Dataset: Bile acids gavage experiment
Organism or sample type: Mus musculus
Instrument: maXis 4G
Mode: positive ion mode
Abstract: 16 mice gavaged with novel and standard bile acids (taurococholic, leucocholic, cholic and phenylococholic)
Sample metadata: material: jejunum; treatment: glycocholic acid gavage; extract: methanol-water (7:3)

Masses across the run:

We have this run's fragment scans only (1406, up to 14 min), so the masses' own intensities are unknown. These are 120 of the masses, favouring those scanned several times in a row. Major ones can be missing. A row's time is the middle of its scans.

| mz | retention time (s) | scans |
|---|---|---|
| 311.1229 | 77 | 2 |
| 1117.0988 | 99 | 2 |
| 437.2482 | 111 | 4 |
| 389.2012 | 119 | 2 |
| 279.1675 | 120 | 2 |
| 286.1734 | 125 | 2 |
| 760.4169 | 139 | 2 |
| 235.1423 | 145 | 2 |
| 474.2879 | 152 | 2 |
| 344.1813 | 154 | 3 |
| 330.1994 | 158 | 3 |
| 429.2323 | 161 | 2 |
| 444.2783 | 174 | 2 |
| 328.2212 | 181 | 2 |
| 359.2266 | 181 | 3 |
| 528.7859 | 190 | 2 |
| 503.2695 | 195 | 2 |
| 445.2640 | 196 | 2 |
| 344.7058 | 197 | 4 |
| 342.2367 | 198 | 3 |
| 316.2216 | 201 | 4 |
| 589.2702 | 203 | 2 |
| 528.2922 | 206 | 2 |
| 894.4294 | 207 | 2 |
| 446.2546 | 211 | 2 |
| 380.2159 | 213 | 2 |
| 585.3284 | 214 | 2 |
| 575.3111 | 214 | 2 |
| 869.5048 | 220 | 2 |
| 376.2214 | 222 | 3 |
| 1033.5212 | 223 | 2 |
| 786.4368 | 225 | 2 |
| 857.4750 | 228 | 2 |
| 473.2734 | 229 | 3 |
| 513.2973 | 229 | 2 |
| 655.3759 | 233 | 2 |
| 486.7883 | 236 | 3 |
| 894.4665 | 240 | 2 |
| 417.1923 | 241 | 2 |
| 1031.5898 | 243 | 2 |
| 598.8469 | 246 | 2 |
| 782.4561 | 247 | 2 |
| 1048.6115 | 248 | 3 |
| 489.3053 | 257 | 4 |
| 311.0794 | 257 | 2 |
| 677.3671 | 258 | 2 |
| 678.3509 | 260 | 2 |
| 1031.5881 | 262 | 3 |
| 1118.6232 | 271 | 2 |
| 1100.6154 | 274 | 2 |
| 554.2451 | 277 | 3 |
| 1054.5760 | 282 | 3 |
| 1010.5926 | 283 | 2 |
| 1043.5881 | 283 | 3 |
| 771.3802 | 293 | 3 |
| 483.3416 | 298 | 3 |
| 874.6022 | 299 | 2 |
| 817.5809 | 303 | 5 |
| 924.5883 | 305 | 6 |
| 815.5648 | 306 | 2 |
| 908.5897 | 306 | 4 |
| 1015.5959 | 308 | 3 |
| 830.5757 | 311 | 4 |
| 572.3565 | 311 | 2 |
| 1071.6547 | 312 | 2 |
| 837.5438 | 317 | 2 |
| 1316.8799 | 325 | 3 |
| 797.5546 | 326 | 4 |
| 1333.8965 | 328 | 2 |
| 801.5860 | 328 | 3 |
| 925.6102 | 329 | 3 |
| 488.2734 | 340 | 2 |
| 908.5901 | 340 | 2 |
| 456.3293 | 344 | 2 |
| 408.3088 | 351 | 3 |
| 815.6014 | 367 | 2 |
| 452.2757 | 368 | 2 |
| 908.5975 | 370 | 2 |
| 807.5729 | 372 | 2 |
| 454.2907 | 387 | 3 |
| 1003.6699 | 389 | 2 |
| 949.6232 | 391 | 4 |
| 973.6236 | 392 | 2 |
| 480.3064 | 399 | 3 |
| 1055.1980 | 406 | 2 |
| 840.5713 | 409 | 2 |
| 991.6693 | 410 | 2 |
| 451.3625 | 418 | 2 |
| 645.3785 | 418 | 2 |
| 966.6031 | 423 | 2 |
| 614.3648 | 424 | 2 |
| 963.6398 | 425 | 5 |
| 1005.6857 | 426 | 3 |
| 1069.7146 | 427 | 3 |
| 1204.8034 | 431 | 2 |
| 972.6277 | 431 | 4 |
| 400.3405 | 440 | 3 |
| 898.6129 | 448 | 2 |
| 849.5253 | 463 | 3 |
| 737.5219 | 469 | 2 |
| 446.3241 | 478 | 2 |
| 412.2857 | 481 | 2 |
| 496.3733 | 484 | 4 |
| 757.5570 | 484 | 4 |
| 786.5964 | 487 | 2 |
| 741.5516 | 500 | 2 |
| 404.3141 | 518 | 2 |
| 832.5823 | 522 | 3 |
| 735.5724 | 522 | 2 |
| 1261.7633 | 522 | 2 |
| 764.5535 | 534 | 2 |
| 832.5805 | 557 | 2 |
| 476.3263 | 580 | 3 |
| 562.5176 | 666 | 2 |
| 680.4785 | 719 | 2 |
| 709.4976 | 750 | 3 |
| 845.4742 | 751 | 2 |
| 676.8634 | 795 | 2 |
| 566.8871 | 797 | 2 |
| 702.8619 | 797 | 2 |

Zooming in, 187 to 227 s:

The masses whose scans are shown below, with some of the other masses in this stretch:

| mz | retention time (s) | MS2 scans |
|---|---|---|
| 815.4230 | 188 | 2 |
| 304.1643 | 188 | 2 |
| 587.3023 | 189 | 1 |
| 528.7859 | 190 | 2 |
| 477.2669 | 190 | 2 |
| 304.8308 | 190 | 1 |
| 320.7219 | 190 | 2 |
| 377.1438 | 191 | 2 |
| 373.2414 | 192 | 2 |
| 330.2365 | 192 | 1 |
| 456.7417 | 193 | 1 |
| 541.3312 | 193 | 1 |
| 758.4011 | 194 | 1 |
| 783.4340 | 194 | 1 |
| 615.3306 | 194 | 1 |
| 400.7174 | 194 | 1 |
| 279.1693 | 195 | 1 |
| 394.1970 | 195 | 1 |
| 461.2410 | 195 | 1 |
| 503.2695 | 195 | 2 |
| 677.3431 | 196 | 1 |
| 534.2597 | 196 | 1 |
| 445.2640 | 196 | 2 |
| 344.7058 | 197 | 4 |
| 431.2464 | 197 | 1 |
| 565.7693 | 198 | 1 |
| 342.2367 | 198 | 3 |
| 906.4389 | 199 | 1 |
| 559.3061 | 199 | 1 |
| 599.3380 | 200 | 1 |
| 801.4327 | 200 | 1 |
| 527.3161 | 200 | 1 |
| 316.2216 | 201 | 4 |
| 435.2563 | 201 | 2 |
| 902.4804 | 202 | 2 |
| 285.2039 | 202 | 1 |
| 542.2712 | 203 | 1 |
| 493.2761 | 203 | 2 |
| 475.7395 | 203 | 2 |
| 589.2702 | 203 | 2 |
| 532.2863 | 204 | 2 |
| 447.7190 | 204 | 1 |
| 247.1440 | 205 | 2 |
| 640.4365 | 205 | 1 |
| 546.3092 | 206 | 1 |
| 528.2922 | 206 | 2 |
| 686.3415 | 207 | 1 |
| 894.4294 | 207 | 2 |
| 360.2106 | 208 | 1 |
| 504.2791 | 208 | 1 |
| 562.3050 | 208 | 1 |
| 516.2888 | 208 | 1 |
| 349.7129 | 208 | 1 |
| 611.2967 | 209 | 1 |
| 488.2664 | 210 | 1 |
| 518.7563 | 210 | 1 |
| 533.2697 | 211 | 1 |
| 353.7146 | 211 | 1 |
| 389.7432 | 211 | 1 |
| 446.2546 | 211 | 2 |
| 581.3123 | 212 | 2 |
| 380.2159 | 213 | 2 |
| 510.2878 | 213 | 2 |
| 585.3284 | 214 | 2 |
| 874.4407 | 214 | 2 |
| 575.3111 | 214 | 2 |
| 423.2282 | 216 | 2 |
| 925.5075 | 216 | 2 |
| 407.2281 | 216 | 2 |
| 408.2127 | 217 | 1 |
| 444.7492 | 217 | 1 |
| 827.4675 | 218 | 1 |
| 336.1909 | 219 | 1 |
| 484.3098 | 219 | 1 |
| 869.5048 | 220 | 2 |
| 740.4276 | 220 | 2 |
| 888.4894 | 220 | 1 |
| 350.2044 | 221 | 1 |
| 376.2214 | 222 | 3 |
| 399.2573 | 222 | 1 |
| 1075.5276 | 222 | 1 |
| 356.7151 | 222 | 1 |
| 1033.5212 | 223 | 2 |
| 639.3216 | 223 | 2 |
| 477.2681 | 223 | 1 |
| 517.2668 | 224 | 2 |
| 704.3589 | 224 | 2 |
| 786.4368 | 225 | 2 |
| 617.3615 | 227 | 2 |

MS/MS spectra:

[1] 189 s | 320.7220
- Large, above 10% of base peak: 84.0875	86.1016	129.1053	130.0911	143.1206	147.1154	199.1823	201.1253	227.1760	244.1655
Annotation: Formula: undetermined. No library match.

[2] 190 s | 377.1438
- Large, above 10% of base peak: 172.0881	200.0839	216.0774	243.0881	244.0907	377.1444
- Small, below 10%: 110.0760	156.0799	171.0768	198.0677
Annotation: Likely Riboflavin, Cc1cc2nc3c(=O)[nH]c(=O)nc-3n(CC(O)C(O)C(O)CO)c2cc1C (C17H20N4O6, [M+H]+). Likely class: Pteridines and derivatives.
Candidates for C17H20N4O6 [M+H]+, with the chance of each:
  Riboflavin, Cc1cc2nc3c(=O)[nH]c(=O)nc-3n(CC(O)C(O)C(O)CO)c2cc1C, p=89%
  none of these, p=11%
Fragment ions:
  171.0768: C7H11N2O3+
  172.0881: C10H10N3+
  198.0677: C11H8N3O+
  200.0839: C13H12O2+•
  216.0774: C11H10N3O2+
  377.1444: precursor

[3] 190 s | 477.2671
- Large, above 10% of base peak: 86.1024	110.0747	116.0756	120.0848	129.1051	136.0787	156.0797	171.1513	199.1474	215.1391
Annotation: Tentative composition C24H37N4O6+. A better scan would help confirm this. Much of the strong signal is not assigned to this ion.

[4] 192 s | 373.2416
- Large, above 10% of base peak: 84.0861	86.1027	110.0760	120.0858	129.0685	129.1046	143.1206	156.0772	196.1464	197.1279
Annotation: The ion is C17H33N4O5+. A better scan would help confirm this.

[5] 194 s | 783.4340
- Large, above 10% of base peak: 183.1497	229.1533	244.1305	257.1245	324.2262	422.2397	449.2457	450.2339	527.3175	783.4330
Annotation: Formula: undetermined. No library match.

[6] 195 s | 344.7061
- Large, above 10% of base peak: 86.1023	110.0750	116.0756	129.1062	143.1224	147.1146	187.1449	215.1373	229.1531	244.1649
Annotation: Formula: undetermined. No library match.

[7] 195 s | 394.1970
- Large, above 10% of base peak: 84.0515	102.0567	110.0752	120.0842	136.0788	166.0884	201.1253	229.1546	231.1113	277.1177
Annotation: Tentative composition C19H28N3O6+. Much of the strong signal is not assigned to this ion.

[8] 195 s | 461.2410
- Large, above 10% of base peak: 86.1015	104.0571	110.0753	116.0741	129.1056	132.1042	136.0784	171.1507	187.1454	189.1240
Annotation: Formula: undetermined. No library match.

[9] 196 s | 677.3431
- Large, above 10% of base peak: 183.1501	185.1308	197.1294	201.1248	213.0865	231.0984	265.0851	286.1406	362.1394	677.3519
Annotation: Formula: undetermined. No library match.

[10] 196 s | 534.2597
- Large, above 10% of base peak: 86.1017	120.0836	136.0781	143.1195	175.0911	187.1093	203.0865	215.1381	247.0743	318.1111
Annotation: Formula: undetermined. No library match.

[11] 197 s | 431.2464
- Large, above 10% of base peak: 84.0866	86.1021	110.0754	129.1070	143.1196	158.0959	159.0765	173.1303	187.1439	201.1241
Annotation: Fragments with one fitting formula: 159.0765 C6H11N2O3+. Formula: undetermined. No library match.

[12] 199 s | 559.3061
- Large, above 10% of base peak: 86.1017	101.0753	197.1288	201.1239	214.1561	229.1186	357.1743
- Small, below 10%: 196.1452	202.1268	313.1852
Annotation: Tentative composition C24H43N6O9+.
Fragment ions:
  196.1452: C10H18N3O+
  197.1288: C10H17N2O2+
  201.1239: C9H17N2O3+
  214.1561: C10H20N3O2+
  229.1186: C10H17N2O4+
  357.1743: C10H25N6O8+

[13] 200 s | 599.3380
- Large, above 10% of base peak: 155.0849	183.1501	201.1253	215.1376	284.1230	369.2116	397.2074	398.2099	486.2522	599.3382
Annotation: Likely formula C27H46N6O9 ([M+H]+, ion C27H47N6O9+).
Fragment ions:
  183.1501: C10H19N2O+
  599.3382: precursor

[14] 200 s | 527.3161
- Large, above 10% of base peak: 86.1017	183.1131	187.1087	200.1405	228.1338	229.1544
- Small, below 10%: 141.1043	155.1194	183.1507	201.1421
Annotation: Tentative composition C24H43N6O7+.
Fragment ions:
  183.1131: C9H15N2O2+
  183.1507: C10H19N2O+
  187.1087: C8H15N2O3+
  200.1405: C9H18N3O2+
  229.1544: C11H21N2O3+

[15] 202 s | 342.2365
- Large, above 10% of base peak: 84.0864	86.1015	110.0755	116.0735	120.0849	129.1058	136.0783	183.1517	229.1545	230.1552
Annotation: Likely formula C17H31N3O4 ([M+H]+, ion C17H32N3O4+). Much of the strong signal is not assigned to this ion.

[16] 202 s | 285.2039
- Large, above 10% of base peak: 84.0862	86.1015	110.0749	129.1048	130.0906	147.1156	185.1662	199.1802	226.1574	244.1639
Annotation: Formula: undetermined. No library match.

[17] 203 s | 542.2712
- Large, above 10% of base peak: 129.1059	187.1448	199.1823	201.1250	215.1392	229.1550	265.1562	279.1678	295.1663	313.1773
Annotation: Likely formula C25H39N3O10 ([M+H]+, ion C25H40N3O10+). A better scan would help confirm this.
Candidates for C25H39N3O10 [M+H]+, with the chance of each:
  CC(C)CC(NC(=O)C(NCC(=O)C(O)C(O)C(O)CO)C(C)O)C(=O)NC(Cc1ccccc1)C(=O)O (in silico), p=13%
  none of these, p=87%
Fragment ions:
  187.1448: C9H19N2O2+
  199.1823: C11H23N2O+
  201.1250: C9H17N2O3+
  215.1392: C10H19N2O3+
  229.1550: C11H21N2O3+
  265.1562: C14H21N2O3+
  295.1663: C15H23N2O4+
  313.1773: C15H25N2O5+

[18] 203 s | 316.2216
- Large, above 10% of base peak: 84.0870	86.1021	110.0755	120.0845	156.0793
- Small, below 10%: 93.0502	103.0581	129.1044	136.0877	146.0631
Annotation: Tentative composition C15H30N3O4+. A better scan would help confirm this. Much of the strong signal is not assigned to this ion.

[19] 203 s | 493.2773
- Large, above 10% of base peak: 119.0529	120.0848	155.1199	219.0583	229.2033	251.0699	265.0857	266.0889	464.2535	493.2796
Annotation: Likely formula C28H36N4O4 ([M+H]+, ion C28H37N4O4+). A better scan would help confirm this.
Candidates for C28H36N4O4 [M+H]+, with the chance of each:
  O=C1C2c3cc(ccc3OC2c2ccc(O)cc2)C2CC(O)=NCCCN1CCCCNCCCN2, p=28%
  O=C1CC2NCCCNCCCCN(CCCN1)C(=O)C=Cc1ccc(O)c(c1)Oc1ccc2cc1, p=10%
  O=C1CC2NCCCNCCCCN(CCCN1)C(=O)C1c3c(cccc32)OC1c1ccc(O)cc1, p=9%
  O=C1CC2NCCCCNCCCN(CCCN1)C(=O)C1c3cc2ccc3OC1c1ccc(O)cc1, p=5%
  none of these, p=48%
Fragment ions:
  229.2033: C11H25N4O+
  251.0699: C16H11O3+
  265.0857: C17H13O3+
  464.2535: C27H34N3O4+
  493.2796: precursor

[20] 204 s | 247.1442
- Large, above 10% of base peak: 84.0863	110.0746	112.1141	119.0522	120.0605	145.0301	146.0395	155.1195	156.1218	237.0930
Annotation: Formula: undetermined. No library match.

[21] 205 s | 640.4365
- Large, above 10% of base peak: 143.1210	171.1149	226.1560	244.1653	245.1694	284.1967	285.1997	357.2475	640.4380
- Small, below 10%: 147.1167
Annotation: Likely formula C31H57N7O7 ([M+H]+, ion C31H58N7O7+).
Fragment ions:
  147.1167: C11H15+
  226.1560: C11H20N3O2+
  244.1653: C11H22N3O3+
  284.1967: C14H26N3O3+
  357.2475: C12H33N6O6+
  640.4380: precursor

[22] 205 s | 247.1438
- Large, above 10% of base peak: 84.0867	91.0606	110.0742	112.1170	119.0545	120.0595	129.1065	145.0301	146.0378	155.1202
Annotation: Tentative composition C14H19N2O2+. A better scan would help confirm this. Much of the strong signal is not assigned to this ion.

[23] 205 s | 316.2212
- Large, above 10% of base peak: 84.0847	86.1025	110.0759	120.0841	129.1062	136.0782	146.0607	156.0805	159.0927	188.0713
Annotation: Tentative composition C15H30N3O4+. A better scan would help confirm this. Much of the strong signal is not assigned to this ion.

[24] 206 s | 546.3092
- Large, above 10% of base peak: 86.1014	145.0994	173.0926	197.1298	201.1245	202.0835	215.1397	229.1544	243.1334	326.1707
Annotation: Likely formula C24H43N5O9 ([M+H]+, ion C24H44N5O9+). A better scan would help confirm this.
Fragment ions:
  173.0926: C7H13N2O3+
  197.1298: C10H17N2O2+
  201.1245: C9H17N2O3+
  202.0835: C7H12N3O4+
  215.1397: C10H19N2O3+
  229.1544: C11H21N2O3+
  326.1707: C15H24N3O5+

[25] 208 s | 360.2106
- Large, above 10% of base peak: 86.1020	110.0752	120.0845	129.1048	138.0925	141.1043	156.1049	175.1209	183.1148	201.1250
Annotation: Tentative composition C16H30N3O6+. A better scan would help confirm this. Much of the strong signal is not assigned to this ion.

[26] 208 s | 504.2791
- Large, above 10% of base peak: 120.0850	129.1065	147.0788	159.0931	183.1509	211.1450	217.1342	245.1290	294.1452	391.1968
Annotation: Tentative composition C25H38N5O6+. A better scan would help confirm this.
Fragment ions:
  147.0788: C8H9N3+•
  159.0931: C10H11N2+
  211.1450: C11H19N2O2+
  217.1342: C13H17N2O+
  245.1290: C14H17N2O2+
  294.1452: C14H20N3O4+
  391.1968: C19H27N4O5+

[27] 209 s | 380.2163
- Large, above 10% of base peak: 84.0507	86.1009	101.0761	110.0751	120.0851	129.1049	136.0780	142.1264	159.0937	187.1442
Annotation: Tentative composition C19H30N3O5+. Much of the strong signal is not assigned to this ion.

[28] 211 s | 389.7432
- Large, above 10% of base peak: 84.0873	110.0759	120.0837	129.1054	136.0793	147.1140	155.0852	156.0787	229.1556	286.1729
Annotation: Fragments with one fitting formula: 155.0852 C12H11+. Formula: undetermined. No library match.

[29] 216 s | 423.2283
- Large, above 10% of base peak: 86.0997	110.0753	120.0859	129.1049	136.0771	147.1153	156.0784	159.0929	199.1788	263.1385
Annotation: Formula: undetermined. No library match.

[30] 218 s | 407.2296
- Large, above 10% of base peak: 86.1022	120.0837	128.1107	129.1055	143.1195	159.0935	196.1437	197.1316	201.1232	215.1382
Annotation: Tentative composition C20H31N4O5+. A better scan would help confirm this.

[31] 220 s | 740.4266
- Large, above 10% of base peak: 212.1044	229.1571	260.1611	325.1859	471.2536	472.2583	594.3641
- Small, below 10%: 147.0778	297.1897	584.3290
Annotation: Likely formula C33H57N9O10 ([M+H]+, ion C33H58N9O10+).
Fragment ions:
  147.0778: C5H11N2O3+
  212.1044: C9H14N3O3+
  229.1571: C14H19N3+•
  297.1897: C9H25N6O5+
  584.3290: C27H46N5O9+

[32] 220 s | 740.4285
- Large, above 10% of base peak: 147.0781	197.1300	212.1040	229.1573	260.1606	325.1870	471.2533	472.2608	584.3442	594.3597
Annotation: Likely formula C33H57N9O10 ([M+H]+, ion C33H58N9O10+).
Fragment ions:
  197.1300: C10H17N2O2+
  212.1040: C9H14N3O3+
  229.1573: C14H19N3+•
  260.1606: C11H22N3O4+
  472.2608: C17H38N5O10+

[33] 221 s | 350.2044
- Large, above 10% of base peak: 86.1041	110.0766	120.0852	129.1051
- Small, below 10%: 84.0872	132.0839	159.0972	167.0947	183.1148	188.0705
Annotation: Tentative composition C18H28N3O4+. A better scan would help confirm this. Much of the strong signal is not assigned to this ion.

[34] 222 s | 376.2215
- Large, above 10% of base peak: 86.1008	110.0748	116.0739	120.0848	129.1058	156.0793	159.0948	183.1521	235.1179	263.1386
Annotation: Tentative composition C20H30N3O4+. Much of the strong signal is not assigned to this ion.

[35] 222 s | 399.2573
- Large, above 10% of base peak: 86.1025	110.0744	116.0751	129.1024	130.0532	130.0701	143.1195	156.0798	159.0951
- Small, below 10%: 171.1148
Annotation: The ion is C19H35N4O5+. A better scan would help confirm this. Much of the strong signal is not assigned to this ion.

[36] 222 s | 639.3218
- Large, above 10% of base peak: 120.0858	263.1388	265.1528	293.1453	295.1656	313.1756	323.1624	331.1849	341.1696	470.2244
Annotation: Likely formula C30H46N4O11 ([M+H]+, ion C30H47N4O11+).
Candidates for C30H46N4O11 [M+H]+, with the chance of each:
  CC(C)CC(NC(=O)C(NCC(=O)C(O)C(O)C(O)CO)C(C)O)C(=O)NC(Cc1ccccc1)C(=O)N1CCCC1C(=O)O (in silico), p=9%
  CCC(C)C(NC(=O)C(NCC(=O)C(O)C(O)C(O)CO)C(C)O)C(=O)NC(Cc1ccccc1)C(=O)N1CCCC1C(=O)O (in silico), p=9%
  none of these, p=82%
Fragment ions:
  263.1388: C14H19N2O3+
  293.1453: C10H21N4O6+
  295.1656: C15H23N2O4+
  313.1756: C15H25N2O5+
  323.1624: C16H23N2O5+
  331.1849: C10H27N4O8+

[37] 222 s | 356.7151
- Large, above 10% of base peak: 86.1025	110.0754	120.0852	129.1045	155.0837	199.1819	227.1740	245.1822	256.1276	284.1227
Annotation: Formula: undetermined. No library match.

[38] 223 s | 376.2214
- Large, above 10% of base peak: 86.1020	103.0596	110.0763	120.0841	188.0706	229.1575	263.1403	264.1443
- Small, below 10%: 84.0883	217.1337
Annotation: Tentative composition C20H30N3O4+.

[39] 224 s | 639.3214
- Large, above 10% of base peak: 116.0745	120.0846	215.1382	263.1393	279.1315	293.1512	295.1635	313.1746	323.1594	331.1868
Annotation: Tentative composition C30H47N4O11+.
Candidates for C30H46N4O11 [M+H]+, with the chance of each:
  CC(C)CC(NC(=O)C(NCC(=O)C(O)C(O)C(O)CO)C(C)O)C(=O)NC(Cc1ccccc1)C(=O)N1CCCC1C(=O)O (in silico), p=14%
  none of these, p=86%
Fragment ions:
  215.1382: C10H19N2O3+
  263.1393: C14H19N2O3+
  279.1315: C9H19N4O6+
  293.1512: C15H21N2O4+
  323.1594: C16H23N2O5+
  331.1868: C15H27N2O6+

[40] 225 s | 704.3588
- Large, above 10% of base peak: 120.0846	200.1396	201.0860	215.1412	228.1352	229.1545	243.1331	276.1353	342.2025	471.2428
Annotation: Tentative composition C33H50N7O10+.
Fragment ions:
  200.1396: C9H18N3O2+
  201.0860: C6H11N5O3+•
  215.1412: C13H17N3+•
  228.1352: C10H18N3O3+
  229.1545: C11H21N2O3+
  276.1353: C14H18N3O3+
  471.2428: C16H35N6O10+

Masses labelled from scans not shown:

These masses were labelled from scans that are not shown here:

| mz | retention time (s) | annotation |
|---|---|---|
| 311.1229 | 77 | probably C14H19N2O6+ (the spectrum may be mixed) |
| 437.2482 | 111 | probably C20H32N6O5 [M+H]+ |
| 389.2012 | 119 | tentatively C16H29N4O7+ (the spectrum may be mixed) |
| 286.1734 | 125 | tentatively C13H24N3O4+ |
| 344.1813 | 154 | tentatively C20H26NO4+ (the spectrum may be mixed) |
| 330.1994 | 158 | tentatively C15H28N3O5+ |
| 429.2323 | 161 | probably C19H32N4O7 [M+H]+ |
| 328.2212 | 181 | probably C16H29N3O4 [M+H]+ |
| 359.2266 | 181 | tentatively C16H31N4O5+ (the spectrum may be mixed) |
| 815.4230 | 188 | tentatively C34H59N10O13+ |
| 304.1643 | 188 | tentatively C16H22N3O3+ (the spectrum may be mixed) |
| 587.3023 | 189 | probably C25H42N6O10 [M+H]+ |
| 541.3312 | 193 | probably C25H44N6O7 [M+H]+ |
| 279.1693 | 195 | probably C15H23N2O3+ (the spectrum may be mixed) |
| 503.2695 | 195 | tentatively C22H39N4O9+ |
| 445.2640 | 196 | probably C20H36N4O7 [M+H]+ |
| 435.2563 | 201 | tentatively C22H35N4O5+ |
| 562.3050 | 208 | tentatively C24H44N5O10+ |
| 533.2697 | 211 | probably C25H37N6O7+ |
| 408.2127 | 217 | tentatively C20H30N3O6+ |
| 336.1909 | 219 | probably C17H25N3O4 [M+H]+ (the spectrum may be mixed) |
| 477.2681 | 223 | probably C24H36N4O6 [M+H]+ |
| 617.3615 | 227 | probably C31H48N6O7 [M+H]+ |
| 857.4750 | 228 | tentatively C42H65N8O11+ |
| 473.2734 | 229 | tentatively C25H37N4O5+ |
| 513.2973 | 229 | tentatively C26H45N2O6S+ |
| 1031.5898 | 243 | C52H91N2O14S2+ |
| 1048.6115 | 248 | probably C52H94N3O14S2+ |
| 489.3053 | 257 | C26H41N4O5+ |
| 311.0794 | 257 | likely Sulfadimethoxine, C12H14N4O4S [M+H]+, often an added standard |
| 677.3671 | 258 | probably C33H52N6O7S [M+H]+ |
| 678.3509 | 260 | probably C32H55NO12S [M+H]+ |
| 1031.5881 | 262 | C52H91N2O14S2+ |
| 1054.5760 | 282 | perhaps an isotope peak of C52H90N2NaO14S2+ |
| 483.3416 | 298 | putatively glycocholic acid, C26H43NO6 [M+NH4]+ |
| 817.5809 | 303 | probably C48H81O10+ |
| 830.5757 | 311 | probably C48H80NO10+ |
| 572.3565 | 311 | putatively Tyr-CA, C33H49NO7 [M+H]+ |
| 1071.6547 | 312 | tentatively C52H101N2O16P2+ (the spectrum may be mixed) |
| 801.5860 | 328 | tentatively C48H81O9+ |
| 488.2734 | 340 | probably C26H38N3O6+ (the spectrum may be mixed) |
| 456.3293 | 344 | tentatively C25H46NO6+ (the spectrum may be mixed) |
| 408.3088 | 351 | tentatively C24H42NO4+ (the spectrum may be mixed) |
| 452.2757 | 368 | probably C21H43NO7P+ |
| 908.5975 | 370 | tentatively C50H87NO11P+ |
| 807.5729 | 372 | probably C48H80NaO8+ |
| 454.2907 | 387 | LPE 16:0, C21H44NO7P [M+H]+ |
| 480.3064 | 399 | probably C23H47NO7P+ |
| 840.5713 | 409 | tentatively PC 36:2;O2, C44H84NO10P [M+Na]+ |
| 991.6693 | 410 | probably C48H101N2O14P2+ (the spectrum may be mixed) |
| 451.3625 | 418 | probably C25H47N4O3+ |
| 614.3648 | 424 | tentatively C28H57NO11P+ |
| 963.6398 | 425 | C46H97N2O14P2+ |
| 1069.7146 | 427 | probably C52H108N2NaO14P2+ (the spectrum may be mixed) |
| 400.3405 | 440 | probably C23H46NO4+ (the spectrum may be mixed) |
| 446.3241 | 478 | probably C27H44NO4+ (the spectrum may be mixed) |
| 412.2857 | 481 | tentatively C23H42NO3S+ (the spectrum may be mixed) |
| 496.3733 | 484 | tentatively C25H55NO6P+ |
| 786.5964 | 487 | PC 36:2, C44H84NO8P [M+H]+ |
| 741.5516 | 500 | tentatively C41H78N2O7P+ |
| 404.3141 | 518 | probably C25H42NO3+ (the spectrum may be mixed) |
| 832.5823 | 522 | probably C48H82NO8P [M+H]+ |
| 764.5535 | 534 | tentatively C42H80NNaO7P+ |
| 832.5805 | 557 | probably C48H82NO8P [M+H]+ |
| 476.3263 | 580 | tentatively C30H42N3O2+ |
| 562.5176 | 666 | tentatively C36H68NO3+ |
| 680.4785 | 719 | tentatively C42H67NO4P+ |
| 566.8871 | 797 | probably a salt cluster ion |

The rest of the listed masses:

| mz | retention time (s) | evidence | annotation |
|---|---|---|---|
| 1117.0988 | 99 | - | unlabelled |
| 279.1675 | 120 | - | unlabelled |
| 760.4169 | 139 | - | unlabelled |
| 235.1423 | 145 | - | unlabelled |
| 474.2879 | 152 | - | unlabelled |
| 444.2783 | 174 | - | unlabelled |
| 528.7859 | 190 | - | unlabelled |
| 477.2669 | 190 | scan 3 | tentatively C24H37N4O6+ (the spectrum may be mixed) |
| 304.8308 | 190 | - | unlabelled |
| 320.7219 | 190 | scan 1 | unlabelled |
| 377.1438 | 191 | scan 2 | likely Riboflavin, C17H20N4O6 [M+H]+ |
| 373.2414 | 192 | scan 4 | probably C17H33N4O5+ |
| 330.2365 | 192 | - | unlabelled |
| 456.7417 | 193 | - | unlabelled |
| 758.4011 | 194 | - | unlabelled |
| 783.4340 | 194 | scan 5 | unlabelled |
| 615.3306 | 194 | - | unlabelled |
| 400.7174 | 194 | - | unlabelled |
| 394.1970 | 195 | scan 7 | tentatively C19H28N3O6+ (the spectrum may be mixed) |
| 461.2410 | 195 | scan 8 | unlabelled |
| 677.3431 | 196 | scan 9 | unlabelled |
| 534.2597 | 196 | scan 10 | unlabelled |
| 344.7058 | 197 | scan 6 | unlabelled |
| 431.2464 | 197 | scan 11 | unlabelled |
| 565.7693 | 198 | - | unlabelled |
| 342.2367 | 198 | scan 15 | probably C17H31N3O4 [M+H]+ (the spectrum may be mixed) |
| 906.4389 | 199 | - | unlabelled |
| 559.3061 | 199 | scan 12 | tentatively C24H43N6O9+ |
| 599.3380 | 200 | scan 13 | probably C27H46N6O9 [M+H]+ |
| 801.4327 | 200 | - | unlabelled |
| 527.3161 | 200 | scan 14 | tentatively C24H43N6O7+ |
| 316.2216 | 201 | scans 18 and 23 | tentatively C15H30N3O4+ (the spectrum may be mixed) |
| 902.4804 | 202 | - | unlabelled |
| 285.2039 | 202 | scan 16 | unlabelled |
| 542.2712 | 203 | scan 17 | probably C25H39N3O10 [M+H]+ |
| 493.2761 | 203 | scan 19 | probably C28H36N4O4 [M+H]+ |
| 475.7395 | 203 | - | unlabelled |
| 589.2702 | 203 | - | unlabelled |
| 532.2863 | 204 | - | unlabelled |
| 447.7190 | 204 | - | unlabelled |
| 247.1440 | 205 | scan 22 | tentatively C14H19N2O2+ (the spectrum may be mixed) |
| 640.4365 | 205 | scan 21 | probably C31H57N7O7 [M+H]+ |
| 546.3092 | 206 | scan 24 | probably C24H43N5O9 [M+H]+ |
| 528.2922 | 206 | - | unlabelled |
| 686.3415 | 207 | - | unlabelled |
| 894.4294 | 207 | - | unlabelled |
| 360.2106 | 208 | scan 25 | tentatively C16H30N3O6+ (the spectrum may be mixed) |
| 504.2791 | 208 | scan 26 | tentatively C25H38N5O6+ |
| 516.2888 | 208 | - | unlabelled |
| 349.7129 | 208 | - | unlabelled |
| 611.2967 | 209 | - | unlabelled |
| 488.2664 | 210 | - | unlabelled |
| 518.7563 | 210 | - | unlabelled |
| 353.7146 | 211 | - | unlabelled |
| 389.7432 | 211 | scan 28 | unlabelled |
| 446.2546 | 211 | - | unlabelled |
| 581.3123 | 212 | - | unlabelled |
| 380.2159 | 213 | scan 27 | tentatively C19H30N3O5+ (the spectrum may be mixed) |
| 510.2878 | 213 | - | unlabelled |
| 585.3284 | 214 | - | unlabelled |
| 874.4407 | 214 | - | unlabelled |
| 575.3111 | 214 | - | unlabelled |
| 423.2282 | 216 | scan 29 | unlabelled |
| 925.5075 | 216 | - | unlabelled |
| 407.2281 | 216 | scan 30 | tentatively C20H31N4O5+ |
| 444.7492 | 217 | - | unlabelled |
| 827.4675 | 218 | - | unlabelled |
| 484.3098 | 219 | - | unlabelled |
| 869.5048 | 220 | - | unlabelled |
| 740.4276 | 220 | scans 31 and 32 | probably C33H57N9O10 [M+H]+ |
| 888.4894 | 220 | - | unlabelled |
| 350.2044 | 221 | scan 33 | tentatively C18H28N3O4+ (the spectrum may be mixed) |
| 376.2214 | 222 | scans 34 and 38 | tentatively C20H30N3O4+ (the spectrum may be mixed) |
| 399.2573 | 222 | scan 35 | probably C19H35N4O5+ (the spectrum may be mixed) |
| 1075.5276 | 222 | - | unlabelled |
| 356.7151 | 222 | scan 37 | unlabelled |
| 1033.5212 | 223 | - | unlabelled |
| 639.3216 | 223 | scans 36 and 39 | probably C30H46N4O11 [M+H]+ |
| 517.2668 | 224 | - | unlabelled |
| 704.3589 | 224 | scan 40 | tentatively C33H50N7O10+ |
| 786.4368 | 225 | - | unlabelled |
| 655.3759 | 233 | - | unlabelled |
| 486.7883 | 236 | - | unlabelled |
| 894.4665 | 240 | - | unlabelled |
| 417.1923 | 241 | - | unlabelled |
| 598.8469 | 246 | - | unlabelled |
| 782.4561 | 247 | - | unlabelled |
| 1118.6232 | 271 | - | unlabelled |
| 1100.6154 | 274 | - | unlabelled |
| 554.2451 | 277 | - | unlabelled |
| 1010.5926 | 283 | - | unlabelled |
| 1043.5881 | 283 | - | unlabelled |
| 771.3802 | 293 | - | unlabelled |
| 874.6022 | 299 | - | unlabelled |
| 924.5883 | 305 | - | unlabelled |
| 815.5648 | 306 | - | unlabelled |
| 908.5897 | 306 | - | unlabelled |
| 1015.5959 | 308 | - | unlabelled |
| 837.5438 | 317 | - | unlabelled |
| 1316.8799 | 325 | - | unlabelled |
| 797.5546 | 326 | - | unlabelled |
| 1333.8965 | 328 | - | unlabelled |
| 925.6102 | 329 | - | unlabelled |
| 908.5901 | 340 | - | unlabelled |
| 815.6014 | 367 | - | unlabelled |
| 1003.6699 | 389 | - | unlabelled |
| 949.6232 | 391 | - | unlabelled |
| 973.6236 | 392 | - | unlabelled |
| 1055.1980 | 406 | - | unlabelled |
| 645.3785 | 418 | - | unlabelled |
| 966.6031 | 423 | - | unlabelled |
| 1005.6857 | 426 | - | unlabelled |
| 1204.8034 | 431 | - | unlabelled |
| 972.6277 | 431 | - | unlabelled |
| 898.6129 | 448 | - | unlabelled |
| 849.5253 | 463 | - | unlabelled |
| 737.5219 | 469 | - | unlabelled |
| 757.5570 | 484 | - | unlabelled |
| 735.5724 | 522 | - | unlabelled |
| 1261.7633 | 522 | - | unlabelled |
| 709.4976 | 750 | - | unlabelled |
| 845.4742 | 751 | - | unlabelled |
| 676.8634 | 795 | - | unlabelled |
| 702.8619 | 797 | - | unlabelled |